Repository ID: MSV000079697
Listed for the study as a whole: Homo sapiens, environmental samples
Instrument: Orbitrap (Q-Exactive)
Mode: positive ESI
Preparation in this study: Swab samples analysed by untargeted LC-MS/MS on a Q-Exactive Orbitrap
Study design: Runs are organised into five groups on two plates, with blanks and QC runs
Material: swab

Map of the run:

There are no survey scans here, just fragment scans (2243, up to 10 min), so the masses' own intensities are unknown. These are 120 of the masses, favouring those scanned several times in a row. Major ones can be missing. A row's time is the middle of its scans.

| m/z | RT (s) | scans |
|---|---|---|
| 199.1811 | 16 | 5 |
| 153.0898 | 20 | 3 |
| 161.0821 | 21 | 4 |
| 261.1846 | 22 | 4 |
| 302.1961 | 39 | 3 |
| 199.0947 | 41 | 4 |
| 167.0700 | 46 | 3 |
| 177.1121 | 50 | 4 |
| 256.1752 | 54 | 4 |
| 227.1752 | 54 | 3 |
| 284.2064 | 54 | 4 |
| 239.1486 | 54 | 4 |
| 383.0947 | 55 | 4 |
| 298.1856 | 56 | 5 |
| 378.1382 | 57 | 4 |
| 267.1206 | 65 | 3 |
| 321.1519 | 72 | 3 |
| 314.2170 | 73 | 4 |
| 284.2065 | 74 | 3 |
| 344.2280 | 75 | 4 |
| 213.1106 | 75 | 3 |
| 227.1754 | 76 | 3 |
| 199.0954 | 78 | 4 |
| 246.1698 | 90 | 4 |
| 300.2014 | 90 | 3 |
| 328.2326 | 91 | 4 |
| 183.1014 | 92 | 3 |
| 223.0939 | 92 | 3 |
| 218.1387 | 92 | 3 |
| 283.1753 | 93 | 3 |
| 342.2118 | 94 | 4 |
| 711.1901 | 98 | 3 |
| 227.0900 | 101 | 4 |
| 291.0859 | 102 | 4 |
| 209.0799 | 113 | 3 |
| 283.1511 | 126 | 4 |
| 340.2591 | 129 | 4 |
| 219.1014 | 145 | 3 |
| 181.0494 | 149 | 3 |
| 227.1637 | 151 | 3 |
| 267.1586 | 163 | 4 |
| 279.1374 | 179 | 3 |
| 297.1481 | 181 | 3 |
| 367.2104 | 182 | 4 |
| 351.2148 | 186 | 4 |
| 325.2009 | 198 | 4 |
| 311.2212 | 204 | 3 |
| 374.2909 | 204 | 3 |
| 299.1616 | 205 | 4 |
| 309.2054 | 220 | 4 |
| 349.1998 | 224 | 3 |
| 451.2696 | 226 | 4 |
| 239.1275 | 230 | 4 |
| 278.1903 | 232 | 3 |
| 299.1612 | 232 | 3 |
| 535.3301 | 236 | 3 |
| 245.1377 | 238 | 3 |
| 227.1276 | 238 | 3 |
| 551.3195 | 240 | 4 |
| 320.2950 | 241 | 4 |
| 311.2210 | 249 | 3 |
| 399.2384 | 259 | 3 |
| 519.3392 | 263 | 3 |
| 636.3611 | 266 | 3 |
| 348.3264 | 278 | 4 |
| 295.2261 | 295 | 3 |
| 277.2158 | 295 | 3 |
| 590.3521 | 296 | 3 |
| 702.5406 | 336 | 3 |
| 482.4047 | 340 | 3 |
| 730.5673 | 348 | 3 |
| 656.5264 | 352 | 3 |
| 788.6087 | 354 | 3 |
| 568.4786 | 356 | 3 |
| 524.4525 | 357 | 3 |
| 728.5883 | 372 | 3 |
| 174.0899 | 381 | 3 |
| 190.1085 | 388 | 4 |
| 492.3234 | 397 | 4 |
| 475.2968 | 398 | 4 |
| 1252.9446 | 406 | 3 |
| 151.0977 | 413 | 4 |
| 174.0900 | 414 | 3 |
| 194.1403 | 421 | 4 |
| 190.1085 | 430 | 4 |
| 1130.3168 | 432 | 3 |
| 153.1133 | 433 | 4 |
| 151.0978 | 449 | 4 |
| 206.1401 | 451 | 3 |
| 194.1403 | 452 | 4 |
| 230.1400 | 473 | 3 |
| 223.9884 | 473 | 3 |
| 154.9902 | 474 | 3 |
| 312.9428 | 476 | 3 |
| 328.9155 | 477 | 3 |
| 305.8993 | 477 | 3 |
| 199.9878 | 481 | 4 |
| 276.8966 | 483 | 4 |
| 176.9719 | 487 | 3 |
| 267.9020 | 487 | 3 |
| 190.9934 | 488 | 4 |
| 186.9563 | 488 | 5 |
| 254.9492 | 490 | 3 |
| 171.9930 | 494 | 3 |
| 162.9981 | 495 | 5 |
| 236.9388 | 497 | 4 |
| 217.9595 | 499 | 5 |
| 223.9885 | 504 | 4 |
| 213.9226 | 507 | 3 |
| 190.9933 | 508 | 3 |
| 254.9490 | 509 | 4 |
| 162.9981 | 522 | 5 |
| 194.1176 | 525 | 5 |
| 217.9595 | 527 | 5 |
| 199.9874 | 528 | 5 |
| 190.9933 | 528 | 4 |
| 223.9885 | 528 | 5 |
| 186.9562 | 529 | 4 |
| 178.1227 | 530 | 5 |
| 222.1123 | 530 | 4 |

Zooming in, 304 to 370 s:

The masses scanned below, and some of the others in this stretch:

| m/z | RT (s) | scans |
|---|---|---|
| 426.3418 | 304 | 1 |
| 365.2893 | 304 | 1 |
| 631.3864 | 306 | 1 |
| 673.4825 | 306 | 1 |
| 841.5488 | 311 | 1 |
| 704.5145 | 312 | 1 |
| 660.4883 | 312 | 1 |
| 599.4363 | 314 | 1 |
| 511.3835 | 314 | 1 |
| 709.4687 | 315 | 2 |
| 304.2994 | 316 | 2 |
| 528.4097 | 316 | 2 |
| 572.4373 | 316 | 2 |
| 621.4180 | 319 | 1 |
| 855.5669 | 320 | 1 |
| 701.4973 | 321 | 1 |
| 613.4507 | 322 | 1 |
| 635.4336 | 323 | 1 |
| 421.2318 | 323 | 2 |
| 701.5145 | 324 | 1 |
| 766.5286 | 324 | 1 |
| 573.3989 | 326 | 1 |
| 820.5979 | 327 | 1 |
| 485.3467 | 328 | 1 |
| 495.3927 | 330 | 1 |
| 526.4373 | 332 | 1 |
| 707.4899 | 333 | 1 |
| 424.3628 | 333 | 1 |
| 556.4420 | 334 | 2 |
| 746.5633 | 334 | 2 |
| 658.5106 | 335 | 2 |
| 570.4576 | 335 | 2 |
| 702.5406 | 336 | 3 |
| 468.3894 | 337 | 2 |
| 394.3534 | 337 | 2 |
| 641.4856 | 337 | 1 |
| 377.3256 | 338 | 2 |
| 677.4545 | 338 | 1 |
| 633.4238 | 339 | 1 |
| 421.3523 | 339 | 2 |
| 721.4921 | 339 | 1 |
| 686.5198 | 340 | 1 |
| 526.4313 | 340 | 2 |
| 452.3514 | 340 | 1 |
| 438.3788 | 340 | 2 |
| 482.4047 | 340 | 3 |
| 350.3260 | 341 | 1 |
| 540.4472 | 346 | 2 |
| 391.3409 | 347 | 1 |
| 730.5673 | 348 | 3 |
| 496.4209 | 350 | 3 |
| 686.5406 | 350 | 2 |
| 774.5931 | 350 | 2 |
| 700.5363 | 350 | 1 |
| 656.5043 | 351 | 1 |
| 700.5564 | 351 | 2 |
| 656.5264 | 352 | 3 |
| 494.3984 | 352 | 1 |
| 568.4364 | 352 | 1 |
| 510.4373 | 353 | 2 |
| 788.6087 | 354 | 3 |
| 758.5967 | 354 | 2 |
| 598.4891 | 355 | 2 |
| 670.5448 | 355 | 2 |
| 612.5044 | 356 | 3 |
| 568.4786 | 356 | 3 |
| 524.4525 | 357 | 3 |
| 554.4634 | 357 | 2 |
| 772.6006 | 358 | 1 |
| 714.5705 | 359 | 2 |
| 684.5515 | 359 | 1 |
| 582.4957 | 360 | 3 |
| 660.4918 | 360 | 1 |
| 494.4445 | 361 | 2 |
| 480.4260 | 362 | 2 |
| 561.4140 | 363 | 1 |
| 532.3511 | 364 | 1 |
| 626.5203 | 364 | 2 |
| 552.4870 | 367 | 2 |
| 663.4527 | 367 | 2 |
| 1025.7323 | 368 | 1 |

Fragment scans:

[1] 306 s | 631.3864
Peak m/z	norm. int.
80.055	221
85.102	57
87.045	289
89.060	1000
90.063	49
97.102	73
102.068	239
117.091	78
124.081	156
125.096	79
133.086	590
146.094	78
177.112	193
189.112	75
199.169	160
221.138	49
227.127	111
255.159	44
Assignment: Ion C29H59O14+, likely [M+H]+ of C29H58O14; structure open. (p = 0.82).
Peaks: 85.102: C6H13+; 87.045: C4H7O2+; 89.060: C4H9O2+; 97.102: C7H13+; 117.091: C6H13O2+; 125.096: C8H13O+; 177.112: C8H17O4+; 189.112: C9H17O4+; 199.169: C12H23O2+; 221.138: C10H21O5+; 227.127: C12H19O4+; 255.159: C14H23O4+

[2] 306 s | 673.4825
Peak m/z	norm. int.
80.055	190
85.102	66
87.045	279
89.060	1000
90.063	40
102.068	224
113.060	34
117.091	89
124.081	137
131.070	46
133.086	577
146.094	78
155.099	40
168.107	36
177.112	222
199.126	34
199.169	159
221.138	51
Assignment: Low-mass fragments fit 117.091 C6H13O2+, 89.060 C4H9O2+, 87.045 C4H7O2+, 85.102 C6H13+. Possible markers: 89.060 (polyethylene glycol unit). No confident formula. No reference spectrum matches.

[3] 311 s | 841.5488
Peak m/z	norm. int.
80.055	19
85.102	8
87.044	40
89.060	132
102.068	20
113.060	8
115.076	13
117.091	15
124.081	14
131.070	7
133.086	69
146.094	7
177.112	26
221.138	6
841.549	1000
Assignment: Tentative composition C40H82NaO16+. This ion alone may not settle the call. (p = 0.64).
Peaks: 85.102: C6H13+; 87.044: C4H7O2+; 89.060: C4H9O2+; 113.060: C6H9O2+; 115.076: C6H11O2+; 117.091: C6H13O2+; 131.070: C6H11O3+; 177.112: C8H17O4+; 221.138: C10H21O5+; 841.549: C40H82NaO16+ (precursor)

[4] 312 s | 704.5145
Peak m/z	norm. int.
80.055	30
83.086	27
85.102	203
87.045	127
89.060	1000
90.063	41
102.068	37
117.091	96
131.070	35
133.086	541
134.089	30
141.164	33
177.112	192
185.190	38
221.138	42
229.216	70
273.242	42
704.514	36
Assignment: Tentatively CCCCCCCCCCOCCOCCOCCOCCOCCOCCOCCOCCOCCOCCOCCOCCO or a related isomer (C34H70O13, [M+NH4]+). (p = 0.54). Class: Organooxygen compounds.
Peaks: 85.102: C6H13+; 87.045: C4H7O2+; 89.060: C4H9O2+; 117.091: C6H13O2+; 177.112: C8H17O4+; 221.138: C10H21O5+; 229.216: C14H29O2+; 273.242: C16H33O3+; 704.514: C34H74NO13+ (precursor)

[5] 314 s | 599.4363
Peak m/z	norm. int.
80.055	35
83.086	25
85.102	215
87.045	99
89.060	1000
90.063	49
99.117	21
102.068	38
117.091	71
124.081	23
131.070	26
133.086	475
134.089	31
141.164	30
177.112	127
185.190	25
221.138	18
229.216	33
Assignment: Tentatively CCCCCCCCCCOCCOCCOCCOCCOCCOCCOCCOCCOCCOCCO or a related isomer (C30H62O11, [M+H]+). (p = 0.58). Class: Organooxygen compounds.
Peaks: 85.102: C6H13+; 87.045: C4H7O2+; 89.060: C4H9O2+; 117.091: C6H13O2+; 177.112: C8H17O4+

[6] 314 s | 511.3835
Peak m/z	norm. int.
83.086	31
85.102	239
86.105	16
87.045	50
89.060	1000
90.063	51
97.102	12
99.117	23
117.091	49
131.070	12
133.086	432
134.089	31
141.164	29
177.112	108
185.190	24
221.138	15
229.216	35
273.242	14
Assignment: Tentatively CCCCCCCCCCOCCOCCOCCOCCOCCOCCOCCOCCO or a related isomer (C26H54O9, [M+H]+). (p = 0.61). Class: Organooxygen compounds.
Peaks: 85.102: C6H13+; 87.045: C4H7O2+; 89.060: C4H9O2+; 117.091: C6H13O2+; 177.112: C8H17O4+

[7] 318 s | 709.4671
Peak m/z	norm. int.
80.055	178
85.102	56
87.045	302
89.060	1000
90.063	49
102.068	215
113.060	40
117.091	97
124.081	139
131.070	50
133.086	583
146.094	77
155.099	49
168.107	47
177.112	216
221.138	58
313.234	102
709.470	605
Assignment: Elutes with scan 4, and together they fit one molecule, C34H70O13, as [M+NH4]+ there and [M+Na]+ here. So this ion is probably C34H70NaO13+.
Peaks: 85.102: C6H13+; 87.045: C4H7O2+; 89.060: C4H9O2+; 113.060: C6H9O2+; 117.091: C6H13O2+; 131.070: C6H11O3+; 177.112: C8H17O4+; 221.138: C10H21O5+; 313.234: C16H34NaO4+; 709.470: C34H70NaO13+ (precursor)

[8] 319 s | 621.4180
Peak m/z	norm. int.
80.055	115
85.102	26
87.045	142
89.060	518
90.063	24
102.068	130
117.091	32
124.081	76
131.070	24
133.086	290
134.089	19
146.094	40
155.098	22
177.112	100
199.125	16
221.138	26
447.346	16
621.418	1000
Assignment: Appears at about the same time as scan 5, and the two masses fit one molecule, C30H62O11, as [M+H]+ there and [M+Na]+ here. That would make the ion C30H62NaO11+.
Peaks: 85.102: C6H13+; 87.045: C4H7O2+; 89.060: C4H9O2+; 117.091: C6H13O2+; 131.070: C6H11O3+; 177.112: C8H17O4+; 221.138: C10H21O5+; 621.418: C30H62NaO11+ (precursor)

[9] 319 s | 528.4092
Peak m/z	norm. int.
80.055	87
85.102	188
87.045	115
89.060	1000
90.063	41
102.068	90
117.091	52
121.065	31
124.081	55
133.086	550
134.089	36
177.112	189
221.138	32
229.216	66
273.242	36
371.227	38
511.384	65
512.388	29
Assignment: Appears at about the same time as scan 6, and the two masses fit one molecule, C26H54O9, as [M+H]+ there and [M+NH4]+ here. Tentatively CCCCCCCCCCOCCOCCOCCOCCOCCOCCOCCOCCO or a related isomer (C26H54O9, [M+NH4]+). (p = 0.56). Class: Organooxygen compounds.
Peaks: 85.102: C6H13+; 87.045: C4H7O2+; 89.060: C4H9O2+; 117.091: C6H13O2+; 177.112: C8H17O4+; 229.216: C14H29O2+; 511.384: C26H55O9+ (NH3 lost)

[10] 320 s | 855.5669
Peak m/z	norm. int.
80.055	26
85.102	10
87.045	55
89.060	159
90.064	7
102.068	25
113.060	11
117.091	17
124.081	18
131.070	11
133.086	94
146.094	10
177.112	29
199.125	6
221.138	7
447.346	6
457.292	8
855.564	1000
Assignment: Tentative composition C41H84NaO16+. This ion alone may not settle the call. (p = 0.67).
Peaks: 85.102: C6H13+; 87.045: C4H7O2+; 89.060: C4H9O2+; 113.060: C6H9O2+; 117.091: C6H13O2+; 131.070: C6H11O3+; 177.112: C8H17O4+; 221.138: C10H21O5+; 855.564: C41H84NaO16+ (precursor)

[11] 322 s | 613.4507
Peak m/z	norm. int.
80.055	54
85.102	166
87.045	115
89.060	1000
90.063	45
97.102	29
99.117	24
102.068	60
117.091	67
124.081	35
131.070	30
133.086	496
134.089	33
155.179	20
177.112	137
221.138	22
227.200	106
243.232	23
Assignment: Tentatively CCCCCCCCCCCOCCOCCOCCOCCOCCOCCOCCOCCOCCOCCO or a related isomer (C31H64O11, [M+H]+). (p = 0.58).
Peaks: 85.102: C6H13+; 87.045: C4H7O2+; 89.060: C4H9O2+; 117.091: C6H13O2+; 177.112: C8H17O4+; 227.200: C14H27O2+

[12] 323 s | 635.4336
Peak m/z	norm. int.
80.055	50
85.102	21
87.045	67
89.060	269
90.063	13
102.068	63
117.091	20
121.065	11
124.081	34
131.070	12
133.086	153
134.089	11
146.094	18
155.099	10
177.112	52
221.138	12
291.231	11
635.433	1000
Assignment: Appears at about the same time as scan 11, and the two masses fit one molecule, C31H64O11, as [M+H]+ there and [M+Na]+ here. From this scan alone: Low-mass fragments fit 117.091 C6H13O2+, 89.060 C4H9O2+, 87.045 C4H7O2+, 85.102 C6H13+. Possible markers: 89.060 (polyethylene glycol unit). No confident formula. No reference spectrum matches.

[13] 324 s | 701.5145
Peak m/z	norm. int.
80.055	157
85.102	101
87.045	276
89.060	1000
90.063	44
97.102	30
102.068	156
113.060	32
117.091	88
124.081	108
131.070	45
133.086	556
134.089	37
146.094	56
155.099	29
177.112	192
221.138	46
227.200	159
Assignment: Low-mass fragments fit 117.091 C6H13O2+, 89.060 C4H9O2+, 87.045 C4H7O2+, 85.102 C6H13+. Possible markers: 89.060 (polyethylene glycol unit). No confident formula. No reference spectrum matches.

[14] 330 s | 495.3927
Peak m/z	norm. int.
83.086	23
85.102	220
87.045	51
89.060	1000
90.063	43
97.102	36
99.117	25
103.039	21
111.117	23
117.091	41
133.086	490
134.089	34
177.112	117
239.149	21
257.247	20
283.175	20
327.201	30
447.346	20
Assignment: Low-mass fragments fit 89.060 C4H9O2+, 87.045 C4H7O2+, 85.102 C6H13+. Possible markers: 89.060 (polyethylene glycol unit). No confident formula. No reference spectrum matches.

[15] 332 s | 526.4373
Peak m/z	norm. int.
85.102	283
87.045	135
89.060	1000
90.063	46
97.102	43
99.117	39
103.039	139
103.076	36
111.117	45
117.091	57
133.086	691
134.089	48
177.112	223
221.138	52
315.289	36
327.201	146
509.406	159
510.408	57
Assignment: Low-mass fragments fit 117.091 C6H13O2+, 103.039 C4H7O3+, 89.060 C4H9O2+, 87.045 C4H7O2+, 85.102 C6H13+. Possible markers: 89.060 (polyethylene glycol unit). No confident formula. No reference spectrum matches.

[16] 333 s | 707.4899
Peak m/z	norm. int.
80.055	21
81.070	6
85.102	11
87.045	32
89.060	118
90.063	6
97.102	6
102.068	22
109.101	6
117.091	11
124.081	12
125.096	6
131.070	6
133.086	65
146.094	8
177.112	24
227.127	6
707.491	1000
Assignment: Ion C35H72NaO12+, likely [M+Na]+ of C35H72O12; structure open. This ion alone may not settle the call. (p = 0.74).
Peaks: 81.070: C6H9+; 85.102: C6H13+; 87.045: C4H7O2+; 89.060: C4H9O2+; 97.102: C7H13+; 109.101: C8H13+; 117.091: C6H13O2+; 125.096: C8H13O+; 131.070: C6H11O3+; 177.112: C8H17O4+; 227.127: C10H20NaO4+; 707.491: C35H72NaO12+ (precursor)

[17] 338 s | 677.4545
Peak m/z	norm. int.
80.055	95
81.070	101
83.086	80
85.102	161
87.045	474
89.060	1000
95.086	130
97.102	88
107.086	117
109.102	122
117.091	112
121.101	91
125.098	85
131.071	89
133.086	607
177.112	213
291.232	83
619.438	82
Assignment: Low-mass fragments fit 131.071 C6H11O3+, 121.101 C9H13+, 117.091 C6H13O2+, 109.102 C8H13+, 107.086 C8H11+, 97.102 C7H13+, 95.086 C7H11+, 89.060 C4H9O2+, 87.045 C4H7O2+, 85.102 C6H13+, 83.086 C6H11+, 81.070 C6H9+. Possible markers: 89.060 (polyethylene glycol unit). No confident formula. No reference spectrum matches.

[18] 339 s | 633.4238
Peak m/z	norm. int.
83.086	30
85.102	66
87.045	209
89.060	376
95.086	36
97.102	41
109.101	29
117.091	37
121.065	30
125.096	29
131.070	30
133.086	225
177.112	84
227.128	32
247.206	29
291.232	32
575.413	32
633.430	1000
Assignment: Low-mass fragments fit 131.070 C6H11O3+, 125.096 C8H13O+, 121.065 C8H9O+, 117.091 C6H13O2+, 109.101 C8H13+, 97.102 C7H13+, 95.086 C7H11+, 89.060 C4H9O2+, 87.045 C4H7O2+, 85.102 C6H13+, 83.086 C6H11+. Possible markers: 89.060 (polyethylene glycol unit). No confident formula. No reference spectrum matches.

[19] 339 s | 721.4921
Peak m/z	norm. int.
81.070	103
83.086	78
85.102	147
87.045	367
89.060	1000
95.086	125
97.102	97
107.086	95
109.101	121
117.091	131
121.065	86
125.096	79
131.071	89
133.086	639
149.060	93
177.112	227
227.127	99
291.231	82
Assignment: Ion C37H70NO12+, likely [M+NH4]+ of C37H66O12; structure open. The selected precursor is its M+1 isotope peak. (p = 0.70)

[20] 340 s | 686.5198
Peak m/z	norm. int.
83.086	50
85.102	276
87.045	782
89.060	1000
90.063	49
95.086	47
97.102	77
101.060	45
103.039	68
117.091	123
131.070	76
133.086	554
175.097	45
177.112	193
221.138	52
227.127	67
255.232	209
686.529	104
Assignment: Formula candidates: C38H72NO9+ 0.71. The first would be C38H71NO9 as [M+H]+. Assuming C38H72NO9+: fragment formulas: 255.232 C16H31O2+, 227.127 C12H19O4+, 175.097 C8H15O4+, 131.070 C6H11O3+, 117.091 C6H13O2+, 103.039 C4H7O3+, 101.060 C5H9O2+, 97.102 C7H13+, 95.086 C7H11+, 87.045 C4H7O2+, 85.102 C6H13+, 83.086 C6H11+. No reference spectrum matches.

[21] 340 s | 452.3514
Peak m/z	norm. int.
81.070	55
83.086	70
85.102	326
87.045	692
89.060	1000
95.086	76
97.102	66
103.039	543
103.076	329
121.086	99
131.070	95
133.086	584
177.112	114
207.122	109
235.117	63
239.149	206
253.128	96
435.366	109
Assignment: Low-mass fragments fit 131.070 C6H11O3+, 121.086 C5H13O3+, 103.076 C5H11O2+, 103.039 C4H7O3+, 97.102 C7H13+, 95.086 C7H11+, 89.060 C4H9O2+, 87.045 C4H7O2+, 85.102 C6H13+, 83.086 C6H11+, 81.070 C6H9+. Possible markers: 89.060 (polyethylene glycol unit). No confident formula. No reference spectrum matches.

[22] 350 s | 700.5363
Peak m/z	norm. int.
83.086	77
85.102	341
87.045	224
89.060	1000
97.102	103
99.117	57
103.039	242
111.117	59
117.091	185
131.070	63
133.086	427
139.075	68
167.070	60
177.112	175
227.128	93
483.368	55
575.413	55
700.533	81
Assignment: Formula candidates: C39H74NO9+ 0.79. The first would be C39H73NO9 as [M+H]+. Assuming C39H74NO9+: peaks explained: 483.368 C28H51O6+, 227.128 C12H19O4+, 167.070 C9H11O3+, 139.075 C8H11O2+, 131.070 C6H11O3+, 117.091 C6H13O2+, 111.117 C8H15+, 103.039 C4H7O3+, 99.117 C7H15+, 97.102 C7H13+, 87.045 C4H7O2+, 85.102 C6H13+, 83.086 C6H11+. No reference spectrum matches.

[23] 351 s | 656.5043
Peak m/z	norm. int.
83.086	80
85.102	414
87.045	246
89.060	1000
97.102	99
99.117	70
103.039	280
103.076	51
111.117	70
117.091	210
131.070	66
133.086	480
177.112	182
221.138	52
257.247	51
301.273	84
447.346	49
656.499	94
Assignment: Low-mass fragments fit 131.070 C6H11O3+, 117.091 C6H13O2+, 111.117 C8H15+, 103.076 C5H11O2+, 103.039 C4H7O3+, 99.117 C7H15+, 97.102 C7H13+, 89.060 C4H9O2+, 87.045 C4H7O2+, 85.102 C6H13+, 83.086 C6H11+. Possible markers: 89.060 (polyethylene glycol unit). No confident formula. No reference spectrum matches.

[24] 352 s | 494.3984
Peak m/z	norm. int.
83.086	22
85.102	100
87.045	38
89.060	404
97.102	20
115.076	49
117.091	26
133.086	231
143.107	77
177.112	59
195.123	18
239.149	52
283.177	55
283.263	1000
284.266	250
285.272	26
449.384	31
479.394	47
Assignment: Low-mass fragments fit 143.107 C8H15O2+, 89.060 C4H9O2+, 85.102 C6H13+. Possible markers: 89.060 (polyethylene glycol unit). No confident formula. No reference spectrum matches.

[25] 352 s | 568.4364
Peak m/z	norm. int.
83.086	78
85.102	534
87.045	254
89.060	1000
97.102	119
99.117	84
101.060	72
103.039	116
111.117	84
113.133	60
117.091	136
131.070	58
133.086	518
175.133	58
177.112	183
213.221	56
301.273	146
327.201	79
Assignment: Low-mass fragments fit 131.070 C6H11O3+, 117.091 C6H13O2+, 113.133 C8H17+, 111.117 C8H15+, 103.039 C4H7O3+, 101.060 C5H9O2+, 99.117 C7H15+, 97.102 C7H13+, 89.060 C4H9O2+, 87.045 C4H7O2+, 85.102 C6H13+, 83.086 C6H11+. Possible markers: 89.060 (polyethylene glycol unit). No confident formula. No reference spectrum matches.

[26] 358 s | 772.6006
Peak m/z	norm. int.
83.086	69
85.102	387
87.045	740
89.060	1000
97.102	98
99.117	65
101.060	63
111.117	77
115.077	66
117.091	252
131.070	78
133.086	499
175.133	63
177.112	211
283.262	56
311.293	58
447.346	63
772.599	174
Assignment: Low-mass fragments fit 131.070 C6H11O3+, 117.091 C6H13O2+, 111.117 C8H15+, 101.060 C5H9O2+, 99.117 C7H15+, 97.102 C7H13+, 89.060 C4H9O2+, 87.045 C4H7O2+, 85.102 C6H13+, 83.086 C6H11+. Possible markers: 89.060 (polyethylene glycol unit). No confident formula. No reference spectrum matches.

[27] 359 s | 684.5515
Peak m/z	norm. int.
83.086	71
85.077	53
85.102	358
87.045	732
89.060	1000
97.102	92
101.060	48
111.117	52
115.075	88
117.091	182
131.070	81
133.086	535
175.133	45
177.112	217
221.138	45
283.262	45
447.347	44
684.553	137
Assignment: Low-mass fragments fit 131.070 C6H11O3+, 117.091 C6H13O2+, 115.075 C6H11O2+, 111.117 C8H15+, 97.102 C7H13+, 89.060 C4H9O2+, 87.045 C4H7O2+, 85.102 C6H13+, 85.077 C4H9N2+, 83.086 C6H11+. Possible markers: 89.060 (polyethylene glycol unit). No confident formula. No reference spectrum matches.

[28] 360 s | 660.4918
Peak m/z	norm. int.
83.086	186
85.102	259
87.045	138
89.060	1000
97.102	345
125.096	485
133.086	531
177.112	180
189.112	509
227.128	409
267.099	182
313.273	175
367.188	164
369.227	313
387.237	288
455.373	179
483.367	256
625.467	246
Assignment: Tentative composition C32H70NO12+. This scan alone may not settle the call. (p = 0.69).
Peaks: 83.086: C6H11+; 85.102: C6H13+; 87.045: C4H7O2+; 89.060: C4H9O2+; 97.102: C7H13+; 125.096: C8H13O+; 177.112: C8H17O4+; 189.112: C9H17O4+; 227.128: C12H19O4+; 313.273: C19H37O3+
Possible structures for C32H66O12 [M+NH4]+ (probability): CCCCCCCCCCOCCOCCOCCOCCOCCOCCOCCOCCOCCOCCOCCO 0.24; other 0.76

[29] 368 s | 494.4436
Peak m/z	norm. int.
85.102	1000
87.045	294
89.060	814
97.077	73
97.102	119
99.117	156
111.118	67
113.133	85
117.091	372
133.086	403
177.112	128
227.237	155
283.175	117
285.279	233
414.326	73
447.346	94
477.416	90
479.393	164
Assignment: Ion C27H60NO6+, likely [M+NH4]+ of C27H56O6; structure open. This scan alone may not settle the call. (p = 0.71).
Peaks: 85.102: C6H13+; 87.045: C4H7O2+; 97.102: C7H13+; 99.117: C7H15+; 113.133: C8H17+; 117.091: C6H13O2+; 227.237: C15H31O+; 477.416: C27H57O6+ (NH3 lost)
Possible structures for C27H56O6 [M+NH4]+ (probability): CCCCCCCCCCCCOCC(C)OCC(C)OCC(C)OCC(C)OCC(C)O (in silico) 0.12; CCCCCCCCCCCCOC(C)COC(C)COC(C)COC(C)COC(C)CO 0.05; other 0.83

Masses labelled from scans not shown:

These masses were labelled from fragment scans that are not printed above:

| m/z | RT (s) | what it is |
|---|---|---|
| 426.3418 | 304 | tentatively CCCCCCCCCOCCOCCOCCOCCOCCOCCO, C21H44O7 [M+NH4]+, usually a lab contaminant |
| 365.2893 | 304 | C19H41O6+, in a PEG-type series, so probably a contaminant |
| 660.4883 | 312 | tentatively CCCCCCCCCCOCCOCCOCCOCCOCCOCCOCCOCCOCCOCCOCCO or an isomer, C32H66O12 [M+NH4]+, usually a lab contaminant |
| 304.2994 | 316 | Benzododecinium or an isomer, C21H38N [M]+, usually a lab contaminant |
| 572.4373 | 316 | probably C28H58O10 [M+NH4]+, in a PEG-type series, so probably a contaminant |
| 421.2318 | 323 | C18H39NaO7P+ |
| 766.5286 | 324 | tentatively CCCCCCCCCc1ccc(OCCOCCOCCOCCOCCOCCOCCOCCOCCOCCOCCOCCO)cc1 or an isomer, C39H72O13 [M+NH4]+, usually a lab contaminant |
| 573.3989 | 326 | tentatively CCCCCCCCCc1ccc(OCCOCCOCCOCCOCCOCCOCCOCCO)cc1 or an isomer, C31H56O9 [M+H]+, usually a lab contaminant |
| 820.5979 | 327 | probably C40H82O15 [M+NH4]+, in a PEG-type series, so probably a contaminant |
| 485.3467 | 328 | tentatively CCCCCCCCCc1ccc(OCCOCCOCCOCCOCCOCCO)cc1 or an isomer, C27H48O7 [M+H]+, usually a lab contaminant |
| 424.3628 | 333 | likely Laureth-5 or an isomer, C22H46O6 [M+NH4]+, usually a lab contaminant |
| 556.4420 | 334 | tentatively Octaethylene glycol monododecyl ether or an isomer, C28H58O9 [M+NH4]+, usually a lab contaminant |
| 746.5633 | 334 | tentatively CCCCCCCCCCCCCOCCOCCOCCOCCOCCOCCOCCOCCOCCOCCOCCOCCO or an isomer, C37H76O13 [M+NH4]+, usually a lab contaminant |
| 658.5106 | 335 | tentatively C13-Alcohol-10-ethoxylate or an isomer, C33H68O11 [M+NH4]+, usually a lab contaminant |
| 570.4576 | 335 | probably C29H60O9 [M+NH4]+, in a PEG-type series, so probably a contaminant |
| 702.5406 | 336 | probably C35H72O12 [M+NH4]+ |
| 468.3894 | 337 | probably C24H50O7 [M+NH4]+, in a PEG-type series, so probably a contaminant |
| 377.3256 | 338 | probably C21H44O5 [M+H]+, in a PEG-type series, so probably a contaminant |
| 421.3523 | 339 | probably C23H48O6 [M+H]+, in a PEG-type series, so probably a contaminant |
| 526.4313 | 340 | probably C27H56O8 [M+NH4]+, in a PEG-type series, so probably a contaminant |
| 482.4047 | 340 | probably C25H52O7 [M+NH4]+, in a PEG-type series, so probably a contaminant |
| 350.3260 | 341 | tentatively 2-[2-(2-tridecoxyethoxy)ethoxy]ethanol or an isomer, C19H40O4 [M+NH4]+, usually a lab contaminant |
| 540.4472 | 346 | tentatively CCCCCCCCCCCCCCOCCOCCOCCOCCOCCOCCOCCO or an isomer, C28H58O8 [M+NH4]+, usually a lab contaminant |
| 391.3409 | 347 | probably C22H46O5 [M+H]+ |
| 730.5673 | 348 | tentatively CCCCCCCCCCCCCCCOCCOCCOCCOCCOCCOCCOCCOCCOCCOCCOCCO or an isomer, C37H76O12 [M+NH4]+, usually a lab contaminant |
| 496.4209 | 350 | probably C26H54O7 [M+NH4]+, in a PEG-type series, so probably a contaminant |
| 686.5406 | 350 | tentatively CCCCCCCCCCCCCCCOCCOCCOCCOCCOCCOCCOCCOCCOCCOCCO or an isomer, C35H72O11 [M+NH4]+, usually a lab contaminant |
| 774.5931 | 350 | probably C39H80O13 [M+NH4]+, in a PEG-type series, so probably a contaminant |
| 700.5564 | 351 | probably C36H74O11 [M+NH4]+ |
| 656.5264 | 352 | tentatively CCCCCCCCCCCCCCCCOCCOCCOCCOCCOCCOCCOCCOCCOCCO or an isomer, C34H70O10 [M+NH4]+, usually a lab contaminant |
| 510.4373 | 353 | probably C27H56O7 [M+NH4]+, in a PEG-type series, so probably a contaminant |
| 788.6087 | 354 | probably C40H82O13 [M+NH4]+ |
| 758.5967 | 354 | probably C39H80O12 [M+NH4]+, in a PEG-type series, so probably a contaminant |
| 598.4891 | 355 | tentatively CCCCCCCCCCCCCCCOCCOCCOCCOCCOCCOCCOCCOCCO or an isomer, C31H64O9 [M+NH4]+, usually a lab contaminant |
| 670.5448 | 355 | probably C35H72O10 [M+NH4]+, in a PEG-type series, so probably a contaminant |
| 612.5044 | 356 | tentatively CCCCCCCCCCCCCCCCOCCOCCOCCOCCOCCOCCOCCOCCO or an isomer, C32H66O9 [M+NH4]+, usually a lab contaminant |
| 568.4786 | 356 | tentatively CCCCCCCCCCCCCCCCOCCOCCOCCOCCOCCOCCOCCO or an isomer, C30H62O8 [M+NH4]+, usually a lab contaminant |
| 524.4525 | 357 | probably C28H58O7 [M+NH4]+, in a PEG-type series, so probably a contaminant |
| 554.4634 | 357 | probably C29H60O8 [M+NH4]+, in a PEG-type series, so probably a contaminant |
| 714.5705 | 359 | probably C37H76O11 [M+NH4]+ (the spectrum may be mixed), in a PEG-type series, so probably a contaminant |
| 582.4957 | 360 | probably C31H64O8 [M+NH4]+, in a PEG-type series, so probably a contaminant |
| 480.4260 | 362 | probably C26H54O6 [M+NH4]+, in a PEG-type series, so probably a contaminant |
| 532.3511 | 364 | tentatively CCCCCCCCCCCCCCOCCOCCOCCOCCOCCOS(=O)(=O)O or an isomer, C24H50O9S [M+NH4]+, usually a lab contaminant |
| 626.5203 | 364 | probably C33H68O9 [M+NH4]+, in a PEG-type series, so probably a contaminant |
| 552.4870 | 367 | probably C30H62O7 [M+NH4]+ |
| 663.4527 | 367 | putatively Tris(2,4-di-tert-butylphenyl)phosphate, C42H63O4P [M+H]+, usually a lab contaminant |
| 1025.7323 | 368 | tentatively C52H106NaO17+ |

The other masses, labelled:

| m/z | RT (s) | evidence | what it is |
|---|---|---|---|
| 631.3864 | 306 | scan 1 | probably C29H58O14 [M+H]+ |
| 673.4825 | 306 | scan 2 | unlabelled |
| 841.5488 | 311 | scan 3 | tentatively C40H82NaO16+ |
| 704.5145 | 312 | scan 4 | tentatively CCCCCCCCCCOCCOCCOCCOCCOCCOCCOCCOCCOCCOCCOCCOCCO or an isomer, C34H70O13 [M+NH4]+, usually a lab contaminant |
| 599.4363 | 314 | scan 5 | tentatively CCCCCCCCCCOCCOCCOCCOCCOCCOCCOCCOCCOCCOCCO or an isomer, C30H62O11 [M+H]+, usually a lab contaminant |
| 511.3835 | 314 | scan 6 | tentatively CCCCCCCCCCOCCOCCOCCOCCOCCOCCOCCOCCO or an isomer, C26H54O9 [M+H]+, usually a lab contaminant |
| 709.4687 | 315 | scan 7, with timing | probably [M+Na]+ of the molecule that gives 704.5145 (C34H70O13), usually a lab contaminant |
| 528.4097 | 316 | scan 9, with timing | probably [M+NH4]+ of the molecule that gives 511.3835 (tentatively CCCCCCCCCCOCCOCCOCCOCCOCCOCCOCCOCCO or an isomer), usually a lab contaminant |
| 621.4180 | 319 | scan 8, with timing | probably [M+Na]+ of the molecule that gives 599.4363 (tentatively CCCCCCCCCCOCCOCCOCCOCCOCCOCCOCCOCCOCCOCCO or an isomer), usually a lab contaminant |
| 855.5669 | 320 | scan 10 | tentatively C41H84NaO16+ |
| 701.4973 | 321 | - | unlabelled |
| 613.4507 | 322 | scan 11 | tentatively CCCCCCCCCCCOCCOCCOCCOCCOCCOCCOCCOCCOCCOCCO or an isomer, C31H64O11 [M+H]+, usually a lab contaminant |
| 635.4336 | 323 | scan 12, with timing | probably [M+Na]+ of the molecule that gives 613.4507 (tentatively CCCCCCCCCCCOCCOCCOCCOCCOCCOCCOCCOCCOCCOCCO or an isomer), usually a lab contaminant |
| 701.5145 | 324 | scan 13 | unlabelled |
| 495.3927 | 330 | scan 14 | unlabelled |
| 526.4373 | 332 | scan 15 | unlabelled |
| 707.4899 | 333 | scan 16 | probably C35H72O12 [M+Na]+ |
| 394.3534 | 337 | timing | probably [M+NH4]+ of the molecule that gives 377.3256 (C21H44O5), in a PEG-type series, so probably a contaminant |
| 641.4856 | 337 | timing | probably [M+H]+ of the molecule that gives 658.5106 (tentatively C13-Alcohol-10-ethoxylate or an isomer), usually a lab contaminant |
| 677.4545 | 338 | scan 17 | unlabelled |
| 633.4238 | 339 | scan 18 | unlabelled |
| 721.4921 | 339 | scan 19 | perhaps an isotope peak of C37H70NO12+ |
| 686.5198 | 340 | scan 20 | unlabelled |
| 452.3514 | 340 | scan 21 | unlabelled |
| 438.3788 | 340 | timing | probably [M+NH4]+ of the molecule that gives 421.3523 (C23H48O6), in a PEG-type series, so probably a contaminant |
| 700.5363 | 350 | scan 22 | unlabelled |
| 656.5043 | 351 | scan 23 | unlabelled |
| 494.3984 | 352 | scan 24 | unlabelled |
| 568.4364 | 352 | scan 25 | unlabelled |
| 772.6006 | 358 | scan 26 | unlabelled |
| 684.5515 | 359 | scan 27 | unlabelled |
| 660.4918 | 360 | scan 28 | tentatively C32H70NO12+ |
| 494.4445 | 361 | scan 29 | probably C27H56O6 [M+NH4]+, in a PEG-type series, so probably a contaminant |
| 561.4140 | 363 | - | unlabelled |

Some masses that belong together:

- At 312 s, 2 masses probably come from one molecule, tentatively CCCCCCCCCCOCCOCCOCCOCCOCCOCCOCCOCCOCCOCCOCCOCCO or an isomer (C34H70O13), usually a lab contaminant: 704.5145 [M+NH4]+ and 709.4687 [M+Na]+.
- At 314 s, 2 masses probably come from one molecule, tentatively CCCCCCCCCCOCCOCCOCCOCCOCCOCCOCCOCCOCCOCCO or an isomer (C30H62O11), usually a lab contaminant: 599.4363 [M+H]+ and 621.4180 [M+Na]+.
- At 314 s, 2 masses probably come from one molecule, tentatively CCCCCCCCCCOCCOCCOCCOCCOCCOCCOCCOCCO or an isomer (C26H54O9), usually a lab contaminant: 511.3835 [M+H]+ and 528.4097 [M+NH4]+.
- At 322 s, 2 masses probably come from one molecule, tentatively CCCCCCCCCCCOCCOCCOCCOCCOCCOCCOCCOCCOCCOCCO or an isomer (C31H64O11), usually a lab contaminant: 613.4507 [M+H]+ and 635.4336 [M+Na]+.
- At 335 s, 2 masses probably come from one molecule, tentatively C13-Alcohol-10-ethoxylate or an isomer (C33H68O11), usually a lab contaminant: 658.5106 [M+NH4]+ and 641.4856 [M+H]+.
- At 338 s, 2 masses probably come from one molecule, C21H44O5, in a PEG-type series, so probably a contaminant: 377.3256 [M+H]+ and 394.3534 [M+NH4]+.
- At 339 s, 2 masses probably come from one molecule, C23H48O6, in a PEG-type series, so probably a contaminant: 421.3523 [M+H]+ and 438.3788 [M+NH4]+.